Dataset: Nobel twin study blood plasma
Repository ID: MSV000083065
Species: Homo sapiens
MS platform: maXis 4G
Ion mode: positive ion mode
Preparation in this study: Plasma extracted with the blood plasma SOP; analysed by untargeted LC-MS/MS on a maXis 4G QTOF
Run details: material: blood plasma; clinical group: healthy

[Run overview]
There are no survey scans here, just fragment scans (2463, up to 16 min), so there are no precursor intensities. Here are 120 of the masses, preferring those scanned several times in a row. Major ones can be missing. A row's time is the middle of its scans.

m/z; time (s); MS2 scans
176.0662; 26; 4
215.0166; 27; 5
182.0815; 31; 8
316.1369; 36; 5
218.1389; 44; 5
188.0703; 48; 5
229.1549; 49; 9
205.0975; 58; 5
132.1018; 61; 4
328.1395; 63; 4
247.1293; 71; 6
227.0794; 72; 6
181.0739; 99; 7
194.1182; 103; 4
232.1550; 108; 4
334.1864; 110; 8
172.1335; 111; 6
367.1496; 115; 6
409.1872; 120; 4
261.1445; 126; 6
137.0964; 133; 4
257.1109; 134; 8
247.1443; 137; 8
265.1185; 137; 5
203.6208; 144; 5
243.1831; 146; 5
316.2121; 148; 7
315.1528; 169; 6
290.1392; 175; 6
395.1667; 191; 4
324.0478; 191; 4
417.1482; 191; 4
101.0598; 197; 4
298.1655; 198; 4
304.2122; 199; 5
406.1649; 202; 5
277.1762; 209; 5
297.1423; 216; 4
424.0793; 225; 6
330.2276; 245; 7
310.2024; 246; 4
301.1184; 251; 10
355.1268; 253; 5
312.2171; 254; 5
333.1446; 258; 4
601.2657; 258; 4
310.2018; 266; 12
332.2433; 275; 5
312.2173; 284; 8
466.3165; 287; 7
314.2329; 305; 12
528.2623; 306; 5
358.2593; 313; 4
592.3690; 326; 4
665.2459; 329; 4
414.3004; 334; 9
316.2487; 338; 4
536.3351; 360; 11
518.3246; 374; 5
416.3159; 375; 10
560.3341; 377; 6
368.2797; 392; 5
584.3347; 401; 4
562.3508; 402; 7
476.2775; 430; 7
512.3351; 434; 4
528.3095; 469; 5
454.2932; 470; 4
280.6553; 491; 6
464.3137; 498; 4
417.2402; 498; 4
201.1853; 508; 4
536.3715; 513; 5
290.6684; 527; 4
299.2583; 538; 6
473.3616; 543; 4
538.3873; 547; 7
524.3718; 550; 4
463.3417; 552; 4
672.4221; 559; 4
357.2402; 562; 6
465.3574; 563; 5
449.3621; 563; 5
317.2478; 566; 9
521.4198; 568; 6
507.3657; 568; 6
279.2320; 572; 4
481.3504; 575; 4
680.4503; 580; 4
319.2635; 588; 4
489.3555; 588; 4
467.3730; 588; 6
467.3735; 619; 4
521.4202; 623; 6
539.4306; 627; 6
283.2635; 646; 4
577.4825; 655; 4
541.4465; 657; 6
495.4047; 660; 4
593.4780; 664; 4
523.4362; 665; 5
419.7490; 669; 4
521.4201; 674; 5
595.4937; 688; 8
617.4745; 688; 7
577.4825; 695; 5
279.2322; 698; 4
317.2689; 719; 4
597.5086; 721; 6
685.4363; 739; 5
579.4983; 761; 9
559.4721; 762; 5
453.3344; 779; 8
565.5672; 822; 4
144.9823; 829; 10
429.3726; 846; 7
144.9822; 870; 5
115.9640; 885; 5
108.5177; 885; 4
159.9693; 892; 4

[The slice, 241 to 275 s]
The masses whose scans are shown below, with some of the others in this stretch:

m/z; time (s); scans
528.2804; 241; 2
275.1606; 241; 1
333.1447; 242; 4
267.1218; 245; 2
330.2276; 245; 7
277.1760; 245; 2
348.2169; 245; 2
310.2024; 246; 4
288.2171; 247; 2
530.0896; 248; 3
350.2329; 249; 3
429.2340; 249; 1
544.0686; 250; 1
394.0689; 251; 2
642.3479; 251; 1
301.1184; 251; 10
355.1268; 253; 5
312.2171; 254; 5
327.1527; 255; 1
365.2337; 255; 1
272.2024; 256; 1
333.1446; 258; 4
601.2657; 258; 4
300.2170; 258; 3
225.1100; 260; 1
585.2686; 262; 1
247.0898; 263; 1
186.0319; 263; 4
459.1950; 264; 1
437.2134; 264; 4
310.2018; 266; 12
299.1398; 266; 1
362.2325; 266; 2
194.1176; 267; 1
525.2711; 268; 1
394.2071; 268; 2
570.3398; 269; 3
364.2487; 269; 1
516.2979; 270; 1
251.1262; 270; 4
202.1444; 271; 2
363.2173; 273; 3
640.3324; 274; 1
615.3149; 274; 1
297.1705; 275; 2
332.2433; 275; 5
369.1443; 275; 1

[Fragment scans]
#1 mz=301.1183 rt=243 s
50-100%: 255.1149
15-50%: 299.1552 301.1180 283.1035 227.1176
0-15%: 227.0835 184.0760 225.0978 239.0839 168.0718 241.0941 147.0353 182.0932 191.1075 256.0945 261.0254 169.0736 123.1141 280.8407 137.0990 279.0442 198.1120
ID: Composition C16H17N2O4+; not identified further.

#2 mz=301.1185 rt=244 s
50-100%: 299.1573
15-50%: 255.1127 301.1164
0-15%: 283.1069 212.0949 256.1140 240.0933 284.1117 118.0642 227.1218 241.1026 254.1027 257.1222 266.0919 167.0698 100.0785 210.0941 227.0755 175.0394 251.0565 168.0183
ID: Ion C16H17N2O4+, likely [M+H]+ of C16H16N2O4; structure open. Much of the strong signal is not assigned to this ion.

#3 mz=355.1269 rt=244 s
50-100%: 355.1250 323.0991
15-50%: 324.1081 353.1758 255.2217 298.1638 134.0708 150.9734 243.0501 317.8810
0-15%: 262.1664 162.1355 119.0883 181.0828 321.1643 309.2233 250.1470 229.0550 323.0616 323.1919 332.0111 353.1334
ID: Ion formula probably C17H20N2NaO5+. A better scan would help confirm this.

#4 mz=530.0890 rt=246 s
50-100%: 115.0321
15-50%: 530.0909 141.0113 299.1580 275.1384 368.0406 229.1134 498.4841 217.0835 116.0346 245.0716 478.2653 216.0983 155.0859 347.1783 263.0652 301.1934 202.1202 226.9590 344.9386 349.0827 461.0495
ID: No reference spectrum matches. Formula: undetermined. Small ions: 155.0859 C12H11+.

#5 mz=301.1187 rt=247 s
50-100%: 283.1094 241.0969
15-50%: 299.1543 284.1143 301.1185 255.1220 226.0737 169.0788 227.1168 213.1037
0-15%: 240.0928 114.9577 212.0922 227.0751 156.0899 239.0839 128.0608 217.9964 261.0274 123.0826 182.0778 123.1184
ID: Composition C16H17N2O4+; not identified further.

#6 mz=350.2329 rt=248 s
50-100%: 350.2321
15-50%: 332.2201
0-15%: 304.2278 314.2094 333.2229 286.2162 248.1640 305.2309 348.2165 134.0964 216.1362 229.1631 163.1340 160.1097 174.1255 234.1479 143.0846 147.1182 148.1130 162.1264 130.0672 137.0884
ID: Ion C20H32NO4+, likely [M+H]+ of C20H31NO4; structure open.

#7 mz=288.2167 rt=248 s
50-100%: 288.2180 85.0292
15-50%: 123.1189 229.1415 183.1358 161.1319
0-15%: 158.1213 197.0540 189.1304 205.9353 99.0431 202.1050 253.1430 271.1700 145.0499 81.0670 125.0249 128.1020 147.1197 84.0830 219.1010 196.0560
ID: Ion formula probably C15H30NO4+.

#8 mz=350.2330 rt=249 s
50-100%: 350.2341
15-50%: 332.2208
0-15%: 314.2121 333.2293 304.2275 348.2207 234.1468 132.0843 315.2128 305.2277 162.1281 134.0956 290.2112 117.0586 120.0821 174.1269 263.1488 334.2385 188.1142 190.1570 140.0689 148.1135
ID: Composition C20H32NO4+; not identified further.

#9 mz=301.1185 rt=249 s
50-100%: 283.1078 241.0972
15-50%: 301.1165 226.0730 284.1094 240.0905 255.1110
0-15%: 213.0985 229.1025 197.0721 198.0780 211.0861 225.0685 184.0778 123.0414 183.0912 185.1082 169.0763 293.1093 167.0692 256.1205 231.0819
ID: Ion C16H17N2O4+, likely [M+H]+ of C16H16N2O4; structure open.
Peak assignments: 169.0763 = C11H9N2+ (C5H8O4 lost); 183.0912 = C12H11N2+ (C4H6O4 lost); 185.1082 = C12H13N2+ (C4H4O4 lost); 197.0721 = C12H9N2O+ (C4H8O3 lost); 211.0861 = C13H11N2O+ (C3H6O3 lost); 226.0730 = C13H10N2O2+•; 240.0905 = C14H12N2O2+•; 241.0972 = C14H13N2O2+ (C2H4O2 lost); 283.1078 = C16H15N2O3+ (H2O lost); 301.1165 = C16H17N2O4+ precursor

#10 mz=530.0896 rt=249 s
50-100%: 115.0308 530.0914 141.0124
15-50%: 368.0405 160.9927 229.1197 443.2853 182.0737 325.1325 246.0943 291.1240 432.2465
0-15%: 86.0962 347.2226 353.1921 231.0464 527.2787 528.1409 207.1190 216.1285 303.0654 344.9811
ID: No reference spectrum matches. Formula: undetermined. Small ions: 86.0962 C5H12N+.

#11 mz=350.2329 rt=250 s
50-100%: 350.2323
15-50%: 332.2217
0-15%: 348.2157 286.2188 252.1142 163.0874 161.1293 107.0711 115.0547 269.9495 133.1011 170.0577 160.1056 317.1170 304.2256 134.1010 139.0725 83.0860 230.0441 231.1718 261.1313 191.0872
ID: Ion C20H32NO4+, likely [M+H]+ of C20H31NO4; structure open.

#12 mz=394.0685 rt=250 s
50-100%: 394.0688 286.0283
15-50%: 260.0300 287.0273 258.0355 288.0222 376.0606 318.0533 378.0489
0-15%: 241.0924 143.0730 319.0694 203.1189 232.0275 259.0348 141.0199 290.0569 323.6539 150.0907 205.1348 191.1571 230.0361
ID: Ion formula probably C18H17ClNO7+. A better scan would help confirm this.

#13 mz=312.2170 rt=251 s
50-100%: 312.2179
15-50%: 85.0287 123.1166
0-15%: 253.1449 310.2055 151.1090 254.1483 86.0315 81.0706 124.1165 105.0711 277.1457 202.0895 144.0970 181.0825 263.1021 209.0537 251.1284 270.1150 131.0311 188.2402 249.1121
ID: Ion formula probably C17H30NO4+. A better scan would help confirm this.
Peak assignments: 81.0706 = C6H9+; 85.0287 = C4H5O2+; 123.1166 = C9H15+ (C8H15NO4 lost); 312.2179 = C17H30NO4+ precursor

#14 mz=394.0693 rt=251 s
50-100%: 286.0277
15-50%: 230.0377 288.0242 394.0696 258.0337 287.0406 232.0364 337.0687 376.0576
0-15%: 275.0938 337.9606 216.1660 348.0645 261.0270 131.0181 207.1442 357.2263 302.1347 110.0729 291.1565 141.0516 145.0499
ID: Ion C18H17ClNO7+, likely [M+H]+ of C18H16ClNO7; structure open.
Peak assignments: 145.0499 = C6H9O4+; 230.0377 = C13H9ClNO+ (C5H8O6 lost); 232.0364 = C9H11ClNO4+ (C9H6O3 lost); 261.0270 = C12H7NO6+•; 286.0277 = C15H9ClNO3+ (C3H8O4 lost); 348.0645 = C17H15ClNO5+ (CH2O2 lost); 376.0576 = C18H15ClNO6+ (H2O lost); 394.0696 = C18H17ClNO7+ precursor
Candidates for C18H16ClNO7 [M+H]+, with the chance of each: COC(=O)c1c(C)nc(CO)c(C(=O)OCC(=O)O)c1-c1ccccc1Cl (in silico): 0.11; COC(=O)c1c(C)nc(COCC(=O)O)c(C(=O)O)c1-c1ccccc1Cl (in silico): 0.07; something else: 0.82

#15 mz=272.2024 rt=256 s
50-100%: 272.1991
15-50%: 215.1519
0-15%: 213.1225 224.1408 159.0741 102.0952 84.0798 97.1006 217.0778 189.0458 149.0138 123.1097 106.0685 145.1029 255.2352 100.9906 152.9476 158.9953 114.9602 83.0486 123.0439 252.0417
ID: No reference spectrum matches. Formula: undetermined.

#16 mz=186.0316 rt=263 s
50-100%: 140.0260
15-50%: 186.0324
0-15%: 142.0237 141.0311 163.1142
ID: [M+H]+ of C8H8ClNO2; a weak lead is 2-(4-chloroanilino)acetic acid, O=C(O)CNc1ccc(Cl)cc1 or something close to it. Likely class: Carboxylic acids and derivatives.
Peak assignments: 140.0260 = C7H7ClN+ (CH2O2 lost); 186.0324 = C8H9ClNO2+ precursor
Candidates for C8H8ClNO2 [M+H]+, with the chance of each: 2-(4-chloroanilino)acetic acid, O=C(O)CNc1ccc(Cl)cc1: 0.46; something else: 0.54

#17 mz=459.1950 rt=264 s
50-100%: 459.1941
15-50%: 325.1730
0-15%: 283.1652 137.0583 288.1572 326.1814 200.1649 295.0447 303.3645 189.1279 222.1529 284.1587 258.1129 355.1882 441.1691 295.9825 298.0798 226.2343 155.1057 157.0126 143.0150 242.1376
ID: Ion C18H32N2NaO10+, likely [M+Na]+ of C18H32N2O10; structure open. This ion alone may not settle the call.
Peak assignments: 137.0583 = C6H10NaO2+; 157.0126 = C6H5O5+; 189.1279 = C13H17O+; 200.1649 = C11H22NO2+; 258.1129 = C15H16NO3+; 283.1652 = C14H23N2O4+ (C4H9NaO6 lost); 288.1572 = C15H23NNaO3+ (C3H9NO7 lost); 325.1730 = C14H26N2NaO5+ (C4H6O5 lost); 326.1814 = C13H28NO8+ (C5H4NNaO2 lost); 355.1882 = C17H27N2O6+; 459.1941 = C18H32N2NaO10+ precursor

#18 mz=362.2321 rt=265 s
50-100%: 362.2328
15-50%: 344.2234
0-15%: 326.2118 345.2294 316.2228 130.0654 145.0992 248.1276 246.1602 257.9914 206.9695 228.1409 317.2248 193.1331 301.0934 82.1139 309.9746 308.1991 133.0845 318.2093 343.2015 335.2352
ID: Composition C21H32NO4+; not identified further.
Peak assignments: 130.0654 = C9H8N+; 248.1276 = C14H18NO3+ (C7H14O lost); 326.2118 = C21H28NO2+ (2 H2O lost); 344.2234 = C21H30NO3+ (H2O lost); 362.2328 = C21H32NO4+ precursor

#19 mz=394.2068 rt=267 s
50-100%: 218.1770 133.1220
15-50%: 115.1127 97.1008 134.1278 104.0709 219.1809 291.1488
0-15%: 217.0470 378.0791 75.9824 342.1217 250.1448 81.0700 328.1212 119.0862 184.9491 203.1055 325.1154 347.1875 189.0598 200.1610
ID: Ion formula probably C17H32NO9+. A better scan would help confirm this.
Peak assignments: 81.0700 = C6H9+; 97.1008 = C7H13+; 104.0709 = C4H10NO2+; 115.1127 = C7H15O+; 119.0862 = C9H11+; 133.1220 = C7H17O2+; 250.1448 = C14H20NO3+

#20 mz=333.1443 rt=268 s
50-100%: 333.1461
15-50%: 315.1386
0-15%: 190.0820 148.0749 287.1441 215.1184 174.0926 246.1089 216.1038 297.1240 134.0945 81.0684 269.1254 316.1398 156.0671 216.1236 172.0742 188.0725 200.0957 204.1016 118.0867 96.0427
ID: Ion formula probably C17H21N2O5+. A better scan would help confirm this.

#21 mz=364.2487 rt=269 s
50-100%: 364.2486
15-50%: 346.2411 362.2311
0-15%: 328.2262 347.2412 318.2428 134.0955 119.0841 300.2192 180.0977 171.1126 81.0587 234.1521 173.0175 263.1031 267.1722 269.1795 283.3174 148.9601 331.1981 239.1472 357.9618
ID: Composition C21H34NO4+; not identified further.

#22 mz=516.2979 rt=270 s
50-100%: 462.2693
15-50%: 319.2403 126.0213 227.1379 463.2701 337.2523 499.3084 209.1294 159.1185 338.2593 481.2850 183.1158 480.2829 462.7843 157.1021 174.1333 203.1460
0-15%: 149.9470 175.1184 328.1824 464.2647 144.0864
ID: Ion C26H46NO7S+, likely [M+H]+ of C26H45NO7S; structure open.

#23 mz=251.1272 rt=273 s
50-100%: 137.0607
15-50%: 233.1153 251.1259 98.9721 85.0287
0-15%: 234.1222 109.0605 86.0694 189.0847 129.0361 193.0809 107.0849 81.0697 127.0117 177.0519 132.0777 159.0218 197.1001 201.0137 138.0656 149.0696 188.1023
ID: Ion formula probably C14H19O4+.

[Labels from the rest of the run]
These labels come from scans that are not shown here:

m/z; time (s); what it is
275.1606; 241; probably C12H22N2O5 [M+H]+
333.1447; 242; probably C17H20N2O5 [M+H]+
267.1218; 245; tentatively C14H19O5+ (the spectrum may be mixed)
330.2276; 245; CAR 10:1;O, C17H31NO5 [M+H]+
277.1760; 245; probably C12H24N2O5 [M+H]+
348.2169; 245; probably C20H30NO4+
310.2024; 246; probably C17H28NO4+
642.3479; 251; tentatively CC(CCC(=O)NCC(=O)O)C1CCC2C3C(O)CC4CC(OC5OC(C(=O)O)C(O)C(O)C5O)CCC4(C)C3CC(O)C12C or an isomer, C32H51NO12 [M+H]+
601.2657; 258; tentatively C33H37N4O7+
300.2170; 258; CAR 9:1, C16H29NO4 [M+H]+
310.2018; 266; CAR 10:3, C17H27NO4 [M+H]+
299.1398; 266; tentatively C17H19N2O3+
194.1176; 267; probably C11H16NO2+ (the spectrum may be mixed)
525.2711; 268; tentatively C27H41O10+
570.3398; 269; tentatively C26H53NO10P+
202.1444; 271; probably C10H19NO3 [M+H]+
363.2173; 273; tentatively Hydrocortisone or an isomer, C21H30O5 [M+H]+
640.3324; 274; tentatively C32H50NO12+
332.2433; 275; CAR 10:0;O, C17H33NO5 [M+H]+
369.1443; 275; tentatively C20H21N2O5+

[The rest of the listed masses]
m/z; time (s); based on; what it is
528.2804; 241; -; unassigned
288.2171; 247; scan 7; tentatively C15H30NO4+
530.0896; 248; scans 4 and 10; unassigned
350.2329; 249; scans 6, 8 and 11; probably C20H31NO4 [M+H]+
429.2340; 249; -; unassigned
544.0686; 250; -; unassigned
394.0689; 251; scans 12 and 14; probably C18H16ClNO7 [M+H]+
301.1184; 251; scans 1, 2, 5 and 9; probably C16H16N2O4 [M+H]+ (the spectrum may be mixed)
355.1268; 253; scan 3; tentatively C17H20N2NaO5+
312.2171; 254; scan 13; tentatively C17H30NO4+
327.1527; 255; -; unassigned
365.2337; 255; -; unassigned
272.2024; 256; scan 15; unassigned
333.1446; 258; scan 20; tentatively C17H21N2O5+
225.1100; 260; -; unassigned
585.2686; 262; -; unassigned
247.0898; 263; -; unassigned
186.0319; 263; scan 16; tentatively 2-(4-chloroanilino)acetic acid or an isomer, C8H8ClNO2 [M+H]+, often an added standard
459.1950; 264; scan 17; probably C18H32N2O10 [M+Na]+
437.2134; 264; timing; probably [M+H]+ of the molecule that gives 459.1950 (C18H32N2O10)
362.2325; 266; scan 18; C21H32NO4+
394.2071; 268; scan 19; tentatively C17H32NO9+
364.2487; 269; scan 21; probably C21H34NO4+
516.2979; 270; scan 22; probably C26H45NO7S [M+H]+
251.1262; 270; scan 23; tentatively C14H19O4+
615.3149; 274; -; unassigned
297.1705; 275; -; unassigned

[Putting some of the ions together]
- At 264 s, 2 masses probably come from one molecule, C18H32N2O10: 459.1950 [M+Na]+ and 437.2134 [M+H]+.